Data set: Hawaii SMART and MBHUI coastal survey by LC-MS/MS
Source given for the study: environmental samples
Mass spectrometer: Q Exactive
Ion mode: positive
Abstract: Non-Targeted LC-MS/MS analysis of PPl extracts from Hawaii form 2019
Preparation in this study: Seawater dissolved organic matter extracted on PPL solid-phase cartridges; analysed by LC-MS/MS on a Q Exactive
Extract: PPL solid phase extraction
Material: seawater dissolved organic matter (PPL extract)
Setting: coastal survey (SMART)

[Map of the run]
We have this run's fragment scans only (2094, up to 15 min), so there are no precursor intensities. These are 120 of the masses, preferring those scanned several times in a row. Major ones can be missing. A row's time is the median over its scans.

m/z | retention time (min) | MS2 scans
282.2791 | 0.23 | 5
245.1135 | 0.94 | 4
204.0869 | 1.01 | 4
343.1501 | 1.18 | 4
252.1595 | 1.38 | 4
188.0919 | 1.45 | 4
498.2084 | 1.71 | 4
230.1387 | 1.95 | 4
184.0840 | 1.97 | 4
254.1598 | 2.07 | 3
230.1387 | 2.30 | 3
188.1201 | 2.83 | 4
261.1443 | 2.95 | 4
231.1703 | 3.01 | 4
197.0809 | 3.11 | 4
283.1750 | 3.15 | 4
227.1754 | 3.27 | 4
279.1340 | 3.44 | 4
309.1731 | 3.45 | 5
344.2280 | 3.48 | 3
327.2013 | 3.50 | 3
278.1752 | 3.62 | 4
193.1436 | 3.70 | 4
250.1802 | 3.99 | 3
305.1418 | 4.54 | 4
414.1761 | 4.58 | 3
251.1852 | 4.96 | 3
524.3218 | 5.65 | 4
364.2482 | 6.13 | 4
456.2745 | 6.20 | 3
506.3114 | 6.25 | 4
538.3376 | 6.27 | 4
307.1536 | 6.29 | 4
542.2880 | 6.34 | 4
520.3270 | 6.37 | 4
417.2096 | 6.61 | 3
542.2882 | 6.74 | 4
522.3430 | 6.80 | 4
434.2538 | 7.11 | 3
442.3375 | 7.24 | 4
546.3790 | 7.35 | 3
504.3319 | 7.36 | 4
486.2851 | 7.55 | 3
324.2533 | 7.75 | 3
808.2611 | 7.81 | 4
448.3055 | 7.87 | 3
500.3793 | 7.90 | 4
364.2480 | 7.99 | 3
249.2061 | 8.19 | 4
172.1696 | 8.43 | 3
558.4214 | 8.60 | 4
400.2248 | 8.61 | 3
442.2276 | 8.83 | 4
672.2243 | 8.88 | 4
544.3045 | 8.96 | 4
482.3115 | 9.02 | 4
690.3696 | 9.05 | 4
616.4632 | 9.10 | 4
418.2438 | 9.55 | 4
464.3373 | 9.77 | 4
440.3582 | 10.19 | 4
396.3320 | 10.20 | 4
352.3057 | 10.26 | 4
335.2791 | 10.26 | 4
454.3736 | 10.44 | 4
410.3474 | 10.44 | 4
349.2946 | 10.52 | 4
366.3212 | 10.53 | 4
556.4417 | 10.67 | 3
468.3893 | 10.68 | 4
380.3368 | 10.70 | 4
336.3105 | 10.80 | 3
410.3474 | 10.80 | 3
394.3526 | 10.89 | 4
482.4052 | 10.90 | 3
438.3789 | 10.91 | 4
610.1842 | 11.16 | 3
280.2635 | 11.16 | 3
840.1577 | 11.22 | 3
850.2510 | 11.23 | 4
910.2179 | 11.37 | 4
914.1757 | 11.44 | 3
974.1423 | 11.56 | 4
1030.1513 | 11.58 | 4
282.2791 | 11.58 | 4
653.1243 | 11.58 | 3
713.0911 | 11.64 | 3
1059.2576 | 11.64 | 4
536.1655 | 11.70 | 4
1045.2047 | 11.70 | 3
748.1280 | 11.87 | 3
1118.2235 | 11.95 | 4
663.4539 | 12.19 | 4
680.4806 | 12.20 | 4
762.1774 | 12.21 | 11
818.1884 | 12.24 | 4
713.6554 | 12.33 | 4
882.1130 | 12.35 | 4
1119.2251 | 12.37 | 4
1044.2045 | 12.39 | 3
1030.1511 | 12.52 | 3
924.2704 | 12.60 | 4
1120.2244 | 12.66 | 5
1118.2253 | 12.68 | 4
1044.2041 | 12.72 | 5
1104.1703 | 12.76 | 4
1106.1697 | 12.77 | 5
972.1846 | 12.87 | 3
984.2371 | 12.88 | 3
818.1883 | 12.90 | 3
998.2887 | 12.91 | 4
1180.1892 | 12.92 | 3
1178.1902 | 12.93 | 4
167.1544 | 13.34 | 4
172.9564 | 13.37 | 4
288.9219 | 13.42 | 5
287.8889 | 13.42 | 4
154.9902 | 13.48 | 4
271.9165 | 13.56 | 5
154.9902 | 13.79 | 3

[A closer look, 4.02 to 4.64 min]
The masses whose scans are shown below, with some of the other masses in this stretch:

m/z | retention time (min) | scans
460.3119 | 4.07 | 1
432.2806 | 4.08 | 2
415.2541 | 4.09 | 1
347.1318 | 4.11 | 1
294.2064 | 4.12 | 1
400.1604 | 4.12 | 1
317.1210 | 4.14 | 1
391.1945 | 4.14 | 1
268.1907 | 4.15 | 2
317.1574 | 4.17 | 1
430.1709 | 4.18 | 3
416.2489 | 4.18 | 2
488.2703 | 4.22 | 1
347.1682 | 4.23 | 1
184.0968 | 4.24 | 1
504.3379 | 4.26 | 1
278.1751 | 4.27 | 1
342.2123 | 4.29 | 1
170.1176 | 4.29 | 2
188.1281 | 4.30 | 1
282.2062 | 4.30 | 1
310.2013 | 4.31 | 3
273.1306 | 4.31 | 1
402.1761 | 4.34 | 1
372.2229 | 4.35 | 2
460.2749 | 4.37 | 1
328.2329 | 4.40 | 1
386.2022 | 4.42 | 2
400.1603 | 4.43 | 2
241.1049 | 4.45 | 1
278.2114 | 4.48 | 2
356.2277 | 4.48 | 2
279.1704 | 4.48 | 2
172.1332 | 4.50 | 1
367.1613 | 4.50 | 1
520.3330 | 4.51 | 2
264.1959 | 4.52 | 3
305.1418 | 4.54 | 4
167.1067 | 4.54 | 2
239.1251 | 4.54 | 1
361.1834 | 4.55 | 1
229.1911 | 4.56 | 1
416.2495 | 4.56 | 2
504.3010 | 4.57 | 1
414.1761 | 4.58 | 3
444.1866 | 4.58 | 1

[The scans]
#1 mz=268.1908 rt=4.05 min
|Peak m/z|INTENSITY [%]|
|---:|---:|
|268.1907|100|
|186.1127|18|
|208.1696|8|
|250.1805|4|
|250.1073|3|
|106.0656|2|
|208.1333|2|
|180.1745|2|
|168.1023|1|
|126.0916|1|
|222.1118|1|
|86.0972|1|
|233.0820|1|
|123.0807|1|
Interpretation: Composition C15H26NO3+; not identified further. (p = 0.99).
Possible structures for C15H25NO3 [M+H]+ (probability):
  0.12 O=C(O)CC1(CC(=O)NC2CCCCC2)CCCC1
  0.88 none of these
Fragment ions:
  86.0972 C5H12N+
  106.0656 C7H8N+
  123.0807 C8H11O+
  126.0916 C7H12NO+
  168.1023 C9H14NO2+
  180.1745 C12H22N+ (loss of C3H4O3)
  186.1127 C9H16NO3+ (loss of C6H10)
  208.1333 C12H18NO2+ (loss of C3H8O)
  208.1696 C13H22NO+ (loss of C2H4O2)
  250.1805 C15H24NO2+ (loss of H2O)
  268.1907 C15H26NO3+ precursor

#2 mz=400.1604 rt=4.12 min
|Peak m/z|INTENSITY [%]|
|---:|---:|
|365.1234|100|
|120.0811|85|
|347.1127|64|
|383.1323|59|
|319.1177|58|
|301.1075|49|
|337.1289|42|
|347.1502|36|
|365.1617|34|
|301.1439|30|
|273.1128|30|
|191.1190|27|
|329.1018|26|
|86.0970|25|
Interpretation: Composition C18H26NO9+; not identified further. (p = 1.00).
Fragment ions:
  273.1128 C16H17O4+
  301.1075 C17H17O5+
  319.1177 C17H19O6+
  329.1018 C18H17O6+
  337.1289 C17H21O7+ (loss of CH5NO2)
  347.1127 C18H19O7+ (loss of 2 H2O + NH3)
  365.1234 C18H21O8+ (loss of H2O + NH3)

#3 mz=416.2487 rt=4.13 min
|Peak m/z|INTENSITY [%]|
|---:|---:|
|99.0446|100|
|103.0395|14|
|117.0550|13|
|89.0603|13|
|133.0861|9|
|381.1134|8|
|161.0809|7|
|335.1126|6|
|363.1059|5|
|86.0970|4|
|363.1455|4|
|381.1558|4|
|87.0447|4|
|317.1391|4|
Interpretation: Ion C17H38NO10+, likely [M+NH4]+ of C17H34O10; structure open. (p = 0.98).
Fragment ions:
  89.0603 C4H9O2+
  99.0446 C5H7O2+
  103.0395 C4H7O3+
  117.0550 C5H9O3+
  133.0861 C6H13O3+
  161.0809 C7H13O4+

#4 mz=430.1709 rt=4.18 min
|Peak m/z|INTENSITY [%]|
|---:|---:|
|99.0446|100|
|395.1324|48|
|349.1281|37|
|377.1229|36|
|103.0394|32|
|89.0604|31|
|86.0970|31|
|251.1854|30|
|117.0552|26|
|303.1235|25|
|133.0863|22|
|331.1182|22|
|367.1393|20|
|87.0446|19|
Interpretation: Composition C19H28NO10+; not identified further. (p = 0.97).
Fragment ions:
  87.0446 C4H7O2+
  89.0604 C4H9O2+
  99.0446 C5H7O2+
  103.0394 C4H7O3+
  117.0552 C5H9O3+
  133.0863 C6H13O3+
  303.1235 C17H19O5+
  331.1182 C18H19O6+
  349.1281 C18H21O7+
  367.1393 C18H23O8+ (loss of CH5NO2)
  377.1229 C19H21O8+ (loss of 2 H2O + NH3)

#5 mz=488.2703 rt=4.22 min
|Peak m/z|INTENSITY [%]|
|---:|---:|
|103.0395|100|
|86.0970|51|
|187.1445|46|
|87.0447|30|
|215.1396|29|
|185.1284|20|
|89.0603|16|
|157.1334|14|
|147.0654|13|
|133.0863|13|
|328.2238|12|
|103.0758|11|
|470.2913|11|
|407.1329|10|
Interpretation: Best ion formula, uncertain: C20H42NO12+. This scan alone may not settle the call. (p = 0.72).
Fragment ions:
  86.0970 C5H12N+
  87.0447 C4H7O2+
  89.0603 C4H9O2+
  103.0395 C4H7O3+
  103.0758 C5H11O2+
  133.0863 C6H13O3+
  147.0654 C6H11O4+

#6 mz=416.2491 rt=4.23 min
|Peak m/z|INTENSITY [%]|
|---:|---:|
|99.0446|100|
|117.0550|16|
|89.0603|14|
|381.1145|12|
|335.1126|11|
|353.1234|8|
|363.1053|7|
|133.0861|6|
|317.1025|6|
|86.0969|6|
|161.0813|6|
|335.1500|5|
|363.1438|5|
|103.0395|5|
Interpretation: Ion C17H38NO10+, likely [M+NH4]+ of C17H34O10; structure open. (p = 0.97).
Fragment ions:
  89.0603 C4H9O2+
  99.0446 C5H7O2+
  103.0395 C4H7O3+
  117.0550 C5H9O3+
  133.0861 C6H13O3+
  161.0813 C7H13O4+

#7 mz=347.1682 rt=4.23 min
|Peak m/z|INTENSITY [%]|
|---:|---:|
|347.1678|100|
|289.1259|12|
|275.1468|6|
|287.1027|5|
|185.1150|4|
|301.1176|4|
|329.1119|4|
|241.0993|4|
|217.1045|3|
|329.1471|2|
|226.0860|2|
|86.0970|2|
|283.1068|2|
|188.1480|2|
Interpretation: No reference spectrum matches. Formula: undetermined. Losses from the precursor: C6H10O5 to 185.1150. Small ions: 86.0970 C5H12N+.

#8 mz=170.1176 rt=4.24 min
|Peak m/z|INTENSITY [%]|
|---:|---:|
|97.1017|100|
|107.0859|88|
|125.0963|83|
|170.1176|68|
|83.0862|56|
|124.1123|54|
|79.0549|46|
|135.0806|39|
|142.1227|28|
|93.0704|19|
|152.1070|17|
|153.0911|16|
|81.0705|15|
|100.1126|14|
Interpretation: Composition C9H16NO2+; not identified further. (p = 1.00).
Fragment ions:
  79.0549 C6H7+ (loss of C3H9NO2)
  81.0705 C6H9+ (loss of C3H7NO2)
  83.0862 C6H11+ (loss of C3H5NO2)
  93.0704 C7H9+ (loss of C2H7NO2)
  97.1017 C7H13+ (loss of C2H3NO2)
  100.1126 C6H14N+ (loss of C3H2O2)
  107.0859 C8H11+ (loss of CH5NO2)
  124.1123 C8H14N+ (loss of CH2O2)
  125.0963 C8H13O+ (loss of CH3NO)
  135.0806 C9H11O+ (loss of H2O + NH3)
  142.1227 C8H16NO+ (loss of CO)
  152.1070 C9H14NO+ (loss of H2O)
  153.0911 C9H13O2+ (loss of NH3)
  170.1176 C9H16NO2+ precursor

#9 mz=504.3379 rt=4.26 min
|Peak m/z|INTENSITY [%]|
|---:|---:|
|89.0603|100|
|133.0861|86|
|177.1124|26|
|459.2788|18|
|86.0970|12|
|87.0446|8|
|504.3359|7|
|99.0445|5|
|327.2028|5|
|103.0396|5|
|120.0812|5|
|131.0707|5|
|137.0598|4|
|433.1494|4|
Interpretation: [M+NH4]+ of C22H46O11; best candidate, uncertain: CCOCCOCCOCCOCCOCCOCCOCCOCCOCCOCCO. (p = 0.61). Likely class: Organooxygen compounds.
Possible structures for C22H46O11 [M+NH4]+ (probability):
  0.61 CCOCCOCCOCCOCCOCCOCCOCCOCCOCCOCCO
  0.03 OCCOCCOCCOCCOCCCCOCCOCCOCCOCCOCCO
  0.36 none of these
Fragment ions:
  87.0446 C4H7O2+
  89.0603 C4H9O2+
  99.0445 C5H7O2+
  103.0396 C4H7O3+
  131.0707 C6H11O3+
  133.0861 C6H13O3+
  137.0598 C8H9O2+
  177.1124 C8H17O4+
  327.2028 C14H31O8+
  504.3359 C22H50NO11+ precursor

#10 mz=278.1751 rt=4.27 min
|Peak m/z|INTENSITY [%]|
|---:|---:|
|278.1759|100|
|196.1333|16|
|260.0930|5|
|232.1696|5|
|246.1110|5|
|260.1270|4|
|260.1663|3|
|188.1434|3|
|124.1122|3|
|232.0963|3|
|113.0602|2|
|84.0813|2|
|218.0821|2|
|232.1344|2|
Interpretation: Ion C16H24NO3+, likely [M+H]+ of C16H23NO3; structure open. (p = 0.75).
Fragment ions:
  84.0813 C5H10N+
  113.0602 C6H9O2+
  124.1122 C8H14N+
  188.1434 C13H18N+ (loss of C3H6O3)
  196.1333 C11H18NO2+ (loss of C5H6O)
  232.1344 C14H18NO2+ (loss of C2H6O)
  232.1696 C15H22NO+ (loss of CH2O2)
  278.1759 C16H24NO3+ precursor

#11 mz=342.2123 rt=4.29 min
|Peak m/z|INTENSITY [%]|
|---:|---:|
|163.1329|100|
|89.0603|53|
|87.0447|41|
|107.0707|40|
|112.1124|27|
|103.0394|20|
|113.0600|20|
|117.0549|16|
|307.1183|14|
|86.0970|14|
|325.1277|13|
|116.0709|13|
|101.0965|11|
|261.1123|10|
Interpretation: Composition C14H32NO8+; not identified further. (p = 0.97).
Fragment ions:
  87.0447 C4H7O2+
  89.0603 C4H9O2+
  101.0965 C6H13O+
  103.0394 C4H7O3+
  107.0707 C4H11O3+
  113.0600 C6H9O2+
  117.0549 C5H9O3+
  163.1329 C8H19O3+

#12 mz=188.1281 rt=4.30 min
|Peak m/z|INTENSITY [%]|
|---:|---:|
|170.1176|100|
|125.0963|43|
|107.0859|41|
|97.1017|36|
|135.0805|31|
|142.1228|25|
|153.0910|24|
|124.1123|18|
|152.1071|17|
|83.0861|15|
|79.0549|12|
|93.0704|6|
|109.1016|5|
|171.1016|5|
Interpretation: [M+H]+ of C9H17NO3; best candidate, uncertain: 9-amino-9-oxononanoic acid, NC(=O)CCCCCCCC(=O)O. (p = 0.53).
Possible structures for C9H17NO3 [M+H]+ (probability):
  0.53 9-amino-9-oxononanoic acid, NC(=O)CCCCCCCC(=O)O
  0.07 8-amino-7-oxononanoic acid, CC(N)C(=O)CCCCCC(=O)O
  0.05 8-amino-2-methyl-8-oxooctanoic acid, CC(CCCCCC(N)=O)C(=O)O
  0.35 none of these
Fragment ions:
  79.0549 C6H7+
  83.0861 C6H11+
  93.0704 C7H9+
  97.1017 C7H13+ (loss of C2H5NO3)
  107.0859 C8H11+
  109.1016 C8H13+ (loss of CH5NO3)
  124.1123 C8H14N+ (loss of CH2O2 + H2O)
  125.0963 C8H13O+ (loss of CH5NO2)
  135.0805 C9H11O+ (loss of 2 H2O + NH3)
  142.1228 C8H16NO+ (loss of CH2O2)
  152.1071 C9H14NO+ (loss of 2 H2O)
  153.0910 C9H13O2+ (loss of H2O + NH3)
  170.1176 C9H16NO2+ (loss of H2O)
  171.1016 C9H15O3+ (loss of NH3)

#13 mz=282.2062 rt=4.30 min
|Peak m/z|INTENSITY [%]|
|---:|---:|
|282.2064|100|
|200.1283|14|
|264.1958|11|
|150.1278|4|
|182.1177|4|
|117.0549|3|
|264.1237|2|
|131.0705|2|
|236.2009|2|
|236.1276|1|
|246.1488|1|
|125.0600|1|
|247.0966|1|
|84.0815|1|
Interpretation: Composition C16H28NO3+; not identified further. (p = 0.99).
Fragment ions:
  84.0815 C5H10N+
  117.0549 C5H9O3+
  125.0600 C7H9O2+
  131.0705 C6H11O3+
  150.1278 C10H16N+
  182.1177 C10H16NO2+
  200.1283 C10H18NO3+ (loss of C6H10)
  236.2009 C15H26NO+ (loss of CH2O2)
  264.1958 C16H26NO2+ (loss of H2O)
  282.2064 C16H28NO3+ precursor

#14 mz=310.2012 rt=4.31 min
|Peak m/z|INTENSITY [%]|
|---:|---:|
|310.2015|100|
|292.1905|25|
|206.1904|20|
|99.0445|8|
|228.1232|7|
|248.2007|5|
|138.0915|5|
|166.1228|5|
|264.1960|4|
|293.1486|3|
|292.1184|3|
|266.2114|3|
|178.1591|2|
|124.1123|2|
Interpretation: Composition C17H28NO4+; not identified further. (p = 0.99).
Fragment ions:
  99.0445 C5H7O2+
  124.1123 C8H14N+
  138.0915 C8H12NO+
  166.1228 C10H16NO+
  178.1591 C12H20N+
  206.1904 C14H24N+
  228.1232 C11H18NO4+ (loss of C6H10)
  248.2007 C16H26NO+ (loss of CH2O3)
  264.1960 C16H26NO2+ (loss of CH2O2)
  266.2114 C16H28NO2+ (loss of CO2)
  310.2015 C17H28NO4+ precursor

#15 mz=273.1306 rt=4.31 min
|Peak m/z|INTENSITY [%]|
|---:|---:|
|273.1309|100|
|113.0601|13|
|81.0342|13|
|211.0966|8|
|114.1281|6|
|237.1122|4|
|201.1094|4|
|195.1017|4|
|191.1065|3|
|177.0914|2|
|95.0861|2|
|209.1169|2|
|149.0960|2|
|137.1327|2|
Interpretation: Best ion formula, uncertain: C11H22NaO6+. (p = 0.59).
Fragment ions:
  81.0342 C5H5O+
  95.0861 C7H11+
  113.0601 C6H9O2+
  137.1327 C10H17+
  149.0960 C10H13O+
  177.0914 C11H13O2+
  195.1017 C11H15O3+
  201.1094 C8H18NaO4+ (loss of C3H4O2)
  273.1309 C11H22NaO6+ precursor

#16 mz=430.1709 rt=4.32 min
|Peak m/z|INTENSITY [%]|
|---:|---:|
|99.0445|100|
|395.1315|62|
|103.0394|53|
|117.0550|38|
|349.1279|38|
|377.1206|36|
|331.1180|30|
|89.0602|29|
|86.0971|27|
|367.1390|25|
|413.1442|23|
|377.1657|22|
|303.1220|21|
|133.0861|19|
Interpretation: Composition C19H28NO10+; not identified further. (p = 0.97).
Fragment ions:
  89.0602 C4H9O2+
  99.0445 C5H7O2+
  103.0394 C4H7O3+
  117.0550 C5H9O3+
  133.0861 C6H13O3+
  331.1180 C18H19O6+
  367.1390 C18H23O8+ (loss of CH5NO2)
  413.1442 C19H25O10+ (loss of NH3)

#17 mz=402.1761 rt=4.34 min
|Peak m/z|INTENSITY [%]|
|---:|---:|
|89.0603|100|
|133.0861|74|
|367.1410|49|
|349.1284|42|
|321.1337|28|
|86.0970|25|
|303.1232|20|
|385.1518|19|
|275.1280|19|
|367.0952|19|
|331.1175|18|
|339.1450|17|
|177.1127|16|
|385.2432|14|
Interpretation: Composition C18H28NO9+; not identified further. (p = 1.00).
Fragment ions:
  89.0603 C4H9O2+
  133.0861 C6H13O3+
  177.1127 C8H17O4+
  275.1280 C16H19O4+
  303.1232 C17H19O5+
  321.1337 C17H21O6+
  331.1175 C18H19O6+
  339.1450 C17H23O7+ (loss of CH5NO2)
  349.1284 C18H21O7+ (loss of 2 H2O + NH3)
  367.1410 C18H23O8+ (loss of H2O + NH3)

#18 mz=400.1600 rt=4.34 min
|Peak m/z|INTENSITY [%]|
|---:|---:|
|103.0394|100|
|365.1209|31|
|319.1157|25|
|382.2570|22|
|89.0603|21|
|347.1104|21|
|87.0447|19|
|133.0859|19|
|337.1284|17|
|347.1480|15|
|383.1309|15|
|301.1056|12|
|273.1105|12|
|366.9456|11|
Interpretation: Ion C18H26NO9+, likely [M+NH4]+ of C18H22O9; structure open. This scan alone may not settle the call. (p = 0.93).
Fragment ions:
  87.0447 C4H7O2+
  89.0603 C4H9O2+
  103.0394 C4H7O3+
  133.0859 C6H13O3+
  337.1284 C17H21O7+ (loss of CH5NO2)

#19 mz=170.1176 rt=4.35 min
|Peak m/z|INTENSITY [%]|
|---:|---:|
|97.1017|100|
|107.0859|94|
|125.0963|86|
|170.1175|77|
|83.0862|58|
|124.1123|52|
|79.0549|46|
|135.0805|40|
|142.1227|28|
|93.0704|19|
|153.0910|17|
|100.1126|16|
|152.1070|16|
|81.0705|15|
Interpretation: Appears at about the same time as scan 12, and the two masses fit one molecule, C9H17NO3, as [M+H]+ there and [M+H-H2O]+ here. That would make the ion C9H16NO2+.
Fragment ions:
  79.0549 C6H7+ (loss of C3H9NO2)
  81.0705 C6H9+ (loss of C3H7NO2)
  83.0862 C6H11+ (loss of C3H5NO2)
  93.0704 C7H9+ (loss of C2H7NO2)
  97.1017 C7H13+ (loss of C2H3NO2)
  100.1126 C6H14N+ (loss of C3H2O2)
  107.0859 C8H11+ (loss of CH5NO2)
  124.1123 C8H14N+ (loss of CH2O2)
  125.0963 C8H13O+ (loss of CH3NO)
  135.0805 C9H11O+ (loss of H2O + NH3)
  142.1227 C8H16NO+ (loss of CO)
  152.1070 C9H14NO+ (loss of H2O)
  153.0910 C9H13O2+ (loss of NH3)
  170.1175 C9H16NO2+ precursor

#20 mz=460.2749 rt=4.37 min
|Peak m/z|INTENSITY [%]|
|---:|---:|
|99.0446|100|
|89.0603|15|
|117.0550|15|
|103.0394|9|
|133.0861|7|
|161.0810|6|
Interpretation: Ion C19H42NO11+, likely [M+NH4]+ of C19H38O11; structure open. (p = 0.88).
Fragment ions:
  89.0603 C4H9O2+
  99.0446 C5H7O2+
  103.0394 C4H7O3+
  117.0550 C5H9O3+
  133.0861 C6H13O3+
  161.0810 C7H13O4+

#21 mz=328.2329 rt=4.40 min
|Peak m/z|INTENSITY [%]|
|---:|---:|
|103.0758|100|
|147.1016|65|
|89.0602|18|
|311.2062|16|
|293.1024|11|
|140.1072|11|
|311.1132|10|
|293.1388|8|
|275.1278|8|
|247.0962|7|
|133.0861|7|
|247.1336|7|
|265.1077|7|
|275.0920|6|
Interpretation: [M+NH4]+ of C14H30O7; best candidate, uncertain: COCCOCCOCCOCCOCCOCCOC. (p = 0.57).
Possible structures for C14H30O7 [M+NH4]+ (probability):
  0.57 COCCOCCOCCOCCOCCOCCOC
  0.43 none of these
Fragment ions:
  89.0602 C4H9O2+
  103.0758 C5H11O2+
  133.0861 C6H13O3+
  147.1016 C7H15O3+

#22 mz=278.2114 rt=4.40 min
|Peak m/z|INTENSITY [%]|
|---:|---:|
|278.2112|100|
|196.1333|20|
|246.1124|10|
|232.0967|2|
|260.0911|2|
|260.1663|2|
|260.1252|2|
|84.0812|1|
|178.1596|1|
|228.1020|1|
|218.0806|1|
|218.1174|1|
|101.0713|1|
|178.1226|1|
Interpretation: Best ion formula, uncertain: C17H28NO2+. (p = 0.79).
Fragment ions:
  84.0812 C5H10N+
  178.1226 C11H16NO+
  178.1596 C12H20N+
  196.1333 C11H18NO2+ (loss of C6H10)
  278.2112 C17H28NO2+ precursor

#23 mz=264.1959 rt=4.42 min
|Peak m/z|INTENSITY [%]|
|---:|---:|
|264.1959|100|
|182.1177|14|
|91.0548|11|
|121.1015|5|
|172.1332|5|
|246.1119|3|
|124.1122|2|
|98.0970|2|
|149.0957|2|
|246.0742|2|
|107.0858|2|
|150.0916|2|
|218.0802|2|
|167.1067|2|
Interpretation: Composition C16H26NO2+; not identified further. (p = 0.99).
Fragment ions:
  91.0548 C7H7+
  98.0970 C6H12N+
  107.0858 C8H11+
  121.1015 C9H13+
  124.1122 C8H14N+
  149.0957 C10H13O+
  150.0916 C9H12NO+
  167.1067 C10H15O2+ (loss of C6H11N)
  172.1332 C9H18NO2+ (loss of C7H8)
  182.1177 C10H16NO2+ (loss of C6H10)
  264.1959 C16H26NO2+ precursor

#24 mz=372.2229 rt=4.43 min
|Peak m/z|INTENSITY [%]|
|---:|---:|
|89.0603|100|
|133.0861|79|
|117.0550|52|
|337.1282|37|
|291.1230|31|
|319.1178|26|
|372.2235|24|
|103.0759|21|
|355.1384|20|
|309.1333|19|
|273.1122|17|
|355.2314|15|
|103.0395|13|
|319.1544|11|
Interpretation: [M+NH4]+ of C15H30O9; a weak lead is COC(=O)COCCOCCOCCOCCOCCOCCO or something close to it. (p = 0.51).
Possible structures for C15H30O9 [M+NH4]+ (probability):
  0.16 COC(=O)COCCOCCOCCOCCOCCOCCO
  0.04 O=C(O)CCOCCOCCOCCOCCOCCOCCO
  0.80 none of these
Fragment ions:
  89.0603 C4H9O2+
  103.0395 C4H7O3+
  103.0759 C5H11O2+
  117.0550 C5H9O3+
  133.0861 C6H13O3+
  372.2235 C15H34NO9+ precursor

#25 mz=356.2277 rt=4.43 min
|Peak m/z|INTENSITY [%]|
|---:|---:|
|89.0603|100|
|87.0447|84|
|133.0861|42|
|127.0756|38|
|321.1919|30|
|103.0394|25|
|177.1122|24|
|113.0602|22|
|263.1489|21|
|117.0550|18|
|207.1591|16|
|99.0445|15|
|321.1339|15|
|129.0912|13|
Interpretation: Ion C15H34NO8+, likely [M+NH4]+ of C15H30O8; structure open. (p = 0.95).
Fragment ions:
  87.0447 C4H7O2+
  89.0603 C4H9O2+
  99.0445 C5H7O2+
  103.0394 C4H7O3+
  113.0602 C6H9O2+
  117.0550 C5H9O3+
  127.0756 C7H11O2+
  129.0912 C7H13O2+
  133.0861 C6H13O3+
  177.1122 C8H17O4+
  207.1591 C10H23O4+
  263.1489 C12H23O6+
  321.1919 C15H29O7+ (loss of H2O + NH3)

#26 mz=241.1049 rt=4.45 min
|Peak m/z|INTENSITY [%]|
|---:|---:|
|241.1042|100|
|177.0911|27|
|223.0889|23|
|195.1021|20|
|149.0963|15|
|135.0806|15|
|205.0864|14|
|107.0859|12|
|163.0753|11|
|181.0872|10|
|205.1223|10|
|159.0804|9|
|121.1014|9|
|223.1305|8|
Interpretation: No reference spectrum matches. Formula: undetermined.

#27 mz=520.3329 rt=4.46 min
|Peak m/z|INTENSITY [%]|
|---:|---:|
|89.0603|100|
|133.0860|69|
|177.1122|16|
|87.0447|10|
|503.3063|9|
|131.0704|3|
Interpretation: Neutral formula C22H46O12 ([M+NH4]+); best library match undecaethylene glycol, SMILES OCCOCCOCCOCCOCCOCCOCCOCCOCCOCCOCCO.
Fragment ions:
  87.0447 C4H7O2+
  89.0603 C4H9O2+ (*CCOCCO)
  131.0704 C6H11O3+
  133.0860 C6H13O3+ (*CCOCCOCCO)
  177.1122 C8H17O4+ (*CCOCCOCCOCCO)
  503.3063 C22H47O12+ (loss of NH3)

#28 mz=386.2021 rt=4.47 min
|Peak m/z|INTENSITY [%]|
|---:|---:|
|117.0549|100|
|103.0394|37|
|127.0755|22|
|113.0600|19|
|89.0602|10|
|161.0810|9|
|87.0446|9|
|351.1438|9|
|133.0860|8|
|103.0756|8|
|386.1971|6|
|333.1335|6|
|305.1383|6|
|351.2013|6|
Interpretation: Best ion formula, uncertain: C15H32NO10+. (p = 0.64).
Fragment ions:
  87.0446 C4H7O2+
  89.0602 C4H9O2+
  103.0394 C4H7O3+
  103.0756 C5H11O2+
  113.0600 C6H9O2+
  117.0549 C5H9O3+
  127.0755 C7H11O2+
  133.0860 C6H13O3+
  161.0810 C7H13O4+

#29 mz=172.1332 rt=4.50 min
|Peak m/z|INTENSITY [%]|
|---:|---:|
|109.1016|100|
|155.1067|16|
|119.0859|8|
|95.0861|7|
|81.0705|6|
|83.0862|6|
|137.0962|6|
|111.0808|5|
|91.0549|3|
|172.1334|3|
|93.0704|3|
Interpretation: Composition C9H18NO2+; not identified further. (p = 1.00).
Fragment ions:
  81.0705 C6H9+ (loss of C3H9NO2)
  83.0862 C6H11+ (loss of C3H7NO2)
  95.0861 C7H11+ (loss of C2H7NO2)
  109.1016 C8H13+ (loss of CH5NO2)
  111.0808 C7H11O+ (loss of C2H7NO)
  119.0859 C9H11+ (loss of 2 H2O + NH3)
  137.0962 C9H13O+ (loss of H2O + NH3)
  155.1067 C9H15O2+ (loss of NH3)
  172.1334 C9H18NO2+ precursor

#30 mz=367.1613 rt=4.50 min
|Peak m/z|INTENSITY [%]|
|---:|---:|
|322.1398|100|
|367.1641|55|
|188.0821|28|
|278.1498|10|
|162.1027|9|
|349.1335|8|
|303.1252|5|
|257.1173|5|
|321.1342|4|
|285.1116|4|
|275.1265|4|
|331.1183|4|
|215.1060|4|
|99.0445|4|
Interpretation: Best ion formula, uncertain: C16H23N4O6+. This scan alone may not settle the call. (p = 0.74).
Fragment ions:
  162.1027 C9H12N3+
  188.0821 C10H10N3O+
  278.1498 C14H20N3O3+ (loss of C2H3NO3)
  322.1398 C15H20N3O5+ (loss of CH3NO)
  367.1641 C16H23N4O6+ precursor

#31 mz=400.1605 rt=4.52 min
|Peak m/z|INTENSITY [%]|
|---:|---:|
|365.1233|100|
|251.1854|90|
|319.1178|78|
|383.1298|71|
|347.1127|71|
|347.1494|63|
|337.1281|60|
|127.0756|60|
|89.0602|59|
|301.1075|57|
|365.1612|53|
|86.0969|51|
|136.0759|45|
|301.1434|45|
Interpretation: Composition C18H26NO9+; not identified further. (p = 1.00).
Fragment ions:
  89.0602 C4H9O2+
  127.0756 C7H11O2+
  301.1075 C17H17O5+
  319.1178 C17H19O6+
  337.1281 C17H21O7+ (loss of CH5NO2)
  347.1127 C18H19O7+ (loss of 2 H2O + NH3)
  365.1233 C18H21O8+ (loss of H2O + NH3)

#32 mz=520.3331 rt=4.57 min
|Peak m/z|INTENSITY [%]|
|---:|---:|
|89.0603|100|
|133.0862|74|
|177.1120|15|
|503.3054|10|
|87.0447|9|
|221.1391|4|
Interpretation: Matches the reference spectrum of undecaethylene glycol. Formula C22H46O12, ion [M+NH4]+, structure C(COCCOCCOCCO)OCCOCCOCCOCCOCCOCCOCCO.
Fragment ions:
  87.0447 C4H7O2+
  89.0603 C4H9O2+ (*CCOCCO)
  133.0862 C6H13O3+ (*CCOCCOCCO)
  177.1120 C8H17O4+ (*CCOCCOCCOCCO)
  221.1391 C10H21O5+ (*CCOCCOCCOCCOCCO)

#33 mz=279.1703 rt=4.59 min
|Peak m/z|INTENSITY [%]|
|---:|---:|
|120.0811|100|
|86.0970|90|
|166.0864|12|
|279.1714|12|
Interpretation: [M+H]+ of C15H22N2O3; a weak lead is H-Leu-Phe-OH, CC(C)CC(N)C(=O)NC(Cc1ccccc1)C(=O)O or something close to it. (p = 0.52).
Fragment ions:
  86.0970 C5H12N+
  120.0811 C8H10N+
  166.0864 C9H12NO2+
  279.1714 C15H23N2O3+ precursor

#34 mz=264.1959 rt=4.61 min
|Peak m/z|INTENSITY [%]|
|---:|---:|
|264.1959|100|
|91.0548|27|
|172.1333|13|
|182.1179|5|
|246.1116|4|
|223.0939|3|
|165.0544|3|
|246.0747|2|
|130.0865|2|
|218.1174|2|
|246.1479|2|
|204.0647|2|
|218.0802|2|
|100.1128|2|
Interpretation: Composition C16H26NO2+; not identified further. (p = 0.99).
Fragment ions:
  91.0548 C7H7+
  100.1128 C6H14N+
  130.0865 C6H12NO2+
  172.1333 C9H18NO2+ (loss of C7H8)
  182.1179 C10H16NO2+ (loss of C6H10)
  264.1959 C16H26NO2+ precursor

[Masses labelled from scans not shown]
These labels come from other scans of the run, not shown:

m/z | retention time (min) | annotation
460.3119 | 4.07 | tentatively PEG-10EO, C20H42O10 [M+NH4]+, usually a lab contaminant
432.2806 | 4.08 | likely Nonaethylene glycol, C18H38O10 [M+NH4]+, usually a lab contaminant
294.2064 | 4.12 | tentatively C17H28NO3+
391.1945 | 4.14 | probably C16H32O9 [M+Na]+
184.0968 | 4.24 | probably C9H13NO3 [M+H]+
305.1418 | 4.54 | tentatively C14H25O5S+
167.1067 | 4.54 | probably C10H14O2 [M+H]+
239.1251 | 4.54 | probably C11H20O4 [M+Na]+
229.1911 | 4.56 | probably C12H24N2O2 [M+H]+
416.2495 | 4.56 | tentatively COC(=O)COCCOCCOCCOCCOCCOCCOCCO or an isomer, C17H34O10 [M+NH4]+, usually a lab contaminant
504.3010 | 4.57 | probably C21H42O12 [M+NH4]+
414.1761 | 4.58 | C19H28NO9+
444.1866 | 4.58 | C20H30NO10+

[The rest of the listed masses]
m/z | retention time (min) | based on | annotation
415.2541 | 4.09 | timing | probably [M+H]+ of the molecule that gives 432.2806 (likely Nonaethylene glycol), usually a lab contaminant
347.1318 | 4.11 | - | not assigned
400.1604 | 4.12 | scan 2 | C18H26NO9+
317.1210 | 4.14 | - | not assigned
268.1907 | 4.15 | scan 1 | C15H26NO3+
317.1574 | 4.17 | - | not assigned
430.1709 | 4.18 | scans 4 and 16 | C19H28NO10+
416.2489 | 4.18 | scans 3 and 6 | probably C17H34O10 [M+NH4]+
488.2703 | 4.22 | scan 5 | tentatively C20H42NO12+
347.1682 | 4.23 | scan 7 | not assigned
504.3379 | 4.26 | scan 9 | tentatively CCOCCOCCOCCOCCOCCOCCOCCOCCOCCOCCO, C22H46O11 [M+NH4]+, usually a lab contaminant
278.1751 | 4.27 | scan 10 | probably C16H23NO3 [M+H]+
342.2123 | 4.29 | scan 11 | C14H32NO8+
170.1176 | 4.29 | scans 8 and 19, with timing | probably [M+H-H2O]+ of the molecule that gives 188.1281 (tentatively 9-amino-9-oxononanoic acid)
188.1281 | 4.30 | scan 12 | tentatively 9-amino-9-oxononanoic acid, C9H17NO3 [M+H]+
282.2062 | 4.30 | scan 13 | C16H28NO3+
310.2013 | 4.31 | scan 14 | C17H28NO4+
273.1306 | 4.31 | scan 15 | tentatively C11H22NaO6+
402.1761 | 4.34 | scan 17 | C18H28NO9+
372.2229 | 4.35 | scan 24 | tentatively COC(=O)COCCOCCOCCOCCOCCOCCO or an isomer, C15H30O9 [M+NH4]+, usually a lab contaminant
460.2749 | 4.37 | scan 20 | probably C19H38O11 [M+NH4]+
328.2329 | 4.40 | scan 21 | tentatively COCCOCCOCCOCCOCCOCCOC, C14H30O7 [M+NH4]+, usually a lab contaminant
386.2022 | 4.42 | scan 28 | tentatively C15H32NO10+
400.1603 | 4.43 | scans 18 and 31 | probably C18H22O9 [M+NH4]+
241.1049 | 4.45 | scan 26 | not assigned
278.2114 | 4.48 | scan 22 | tentatively C17H28NO2+
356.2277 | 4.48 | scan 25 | probably C15H30O8 [M+NH4]+
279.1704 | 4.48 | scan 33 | tentatively H-Leu-Phe-OH or an isomer, C15H22N2O3 [M+H]+
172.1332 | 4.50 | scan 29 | C9H18NO2+
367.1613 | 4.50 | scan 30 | tentatively C16H23N4O6+
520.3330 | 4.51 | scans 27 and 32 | putatively undecaethylene glycol, C22H46O12 [M+NH4]+, usually a lab contaminant
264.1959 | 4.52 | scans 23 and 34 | C16H26NO2+
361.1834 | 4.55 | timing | probably [M+Na]+ of the molecule that gives 356.2277 (C15H30O8)

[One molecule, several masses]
- At 4.08 min, 2 masses probably come from one molecule, likely Nonaethylene glycol (C18H38O10), usually a lab contaminant: 432.2806 [M+NH4]+ and 415.2541 [M+H]+.
- At 4.30 min, 2 masses probably come from one molecule, tentatively 9-amino-9-oxononanoic acid (C9H17NO3): 188.1281 [M+H]+ and 170.1176 [M+H-H2O]+.
- At 4.48 min, 2 masses probably come from one molecule, C15H30O8: 356.2277 [M+NH4]+ and 361.1834 [M+Na]+.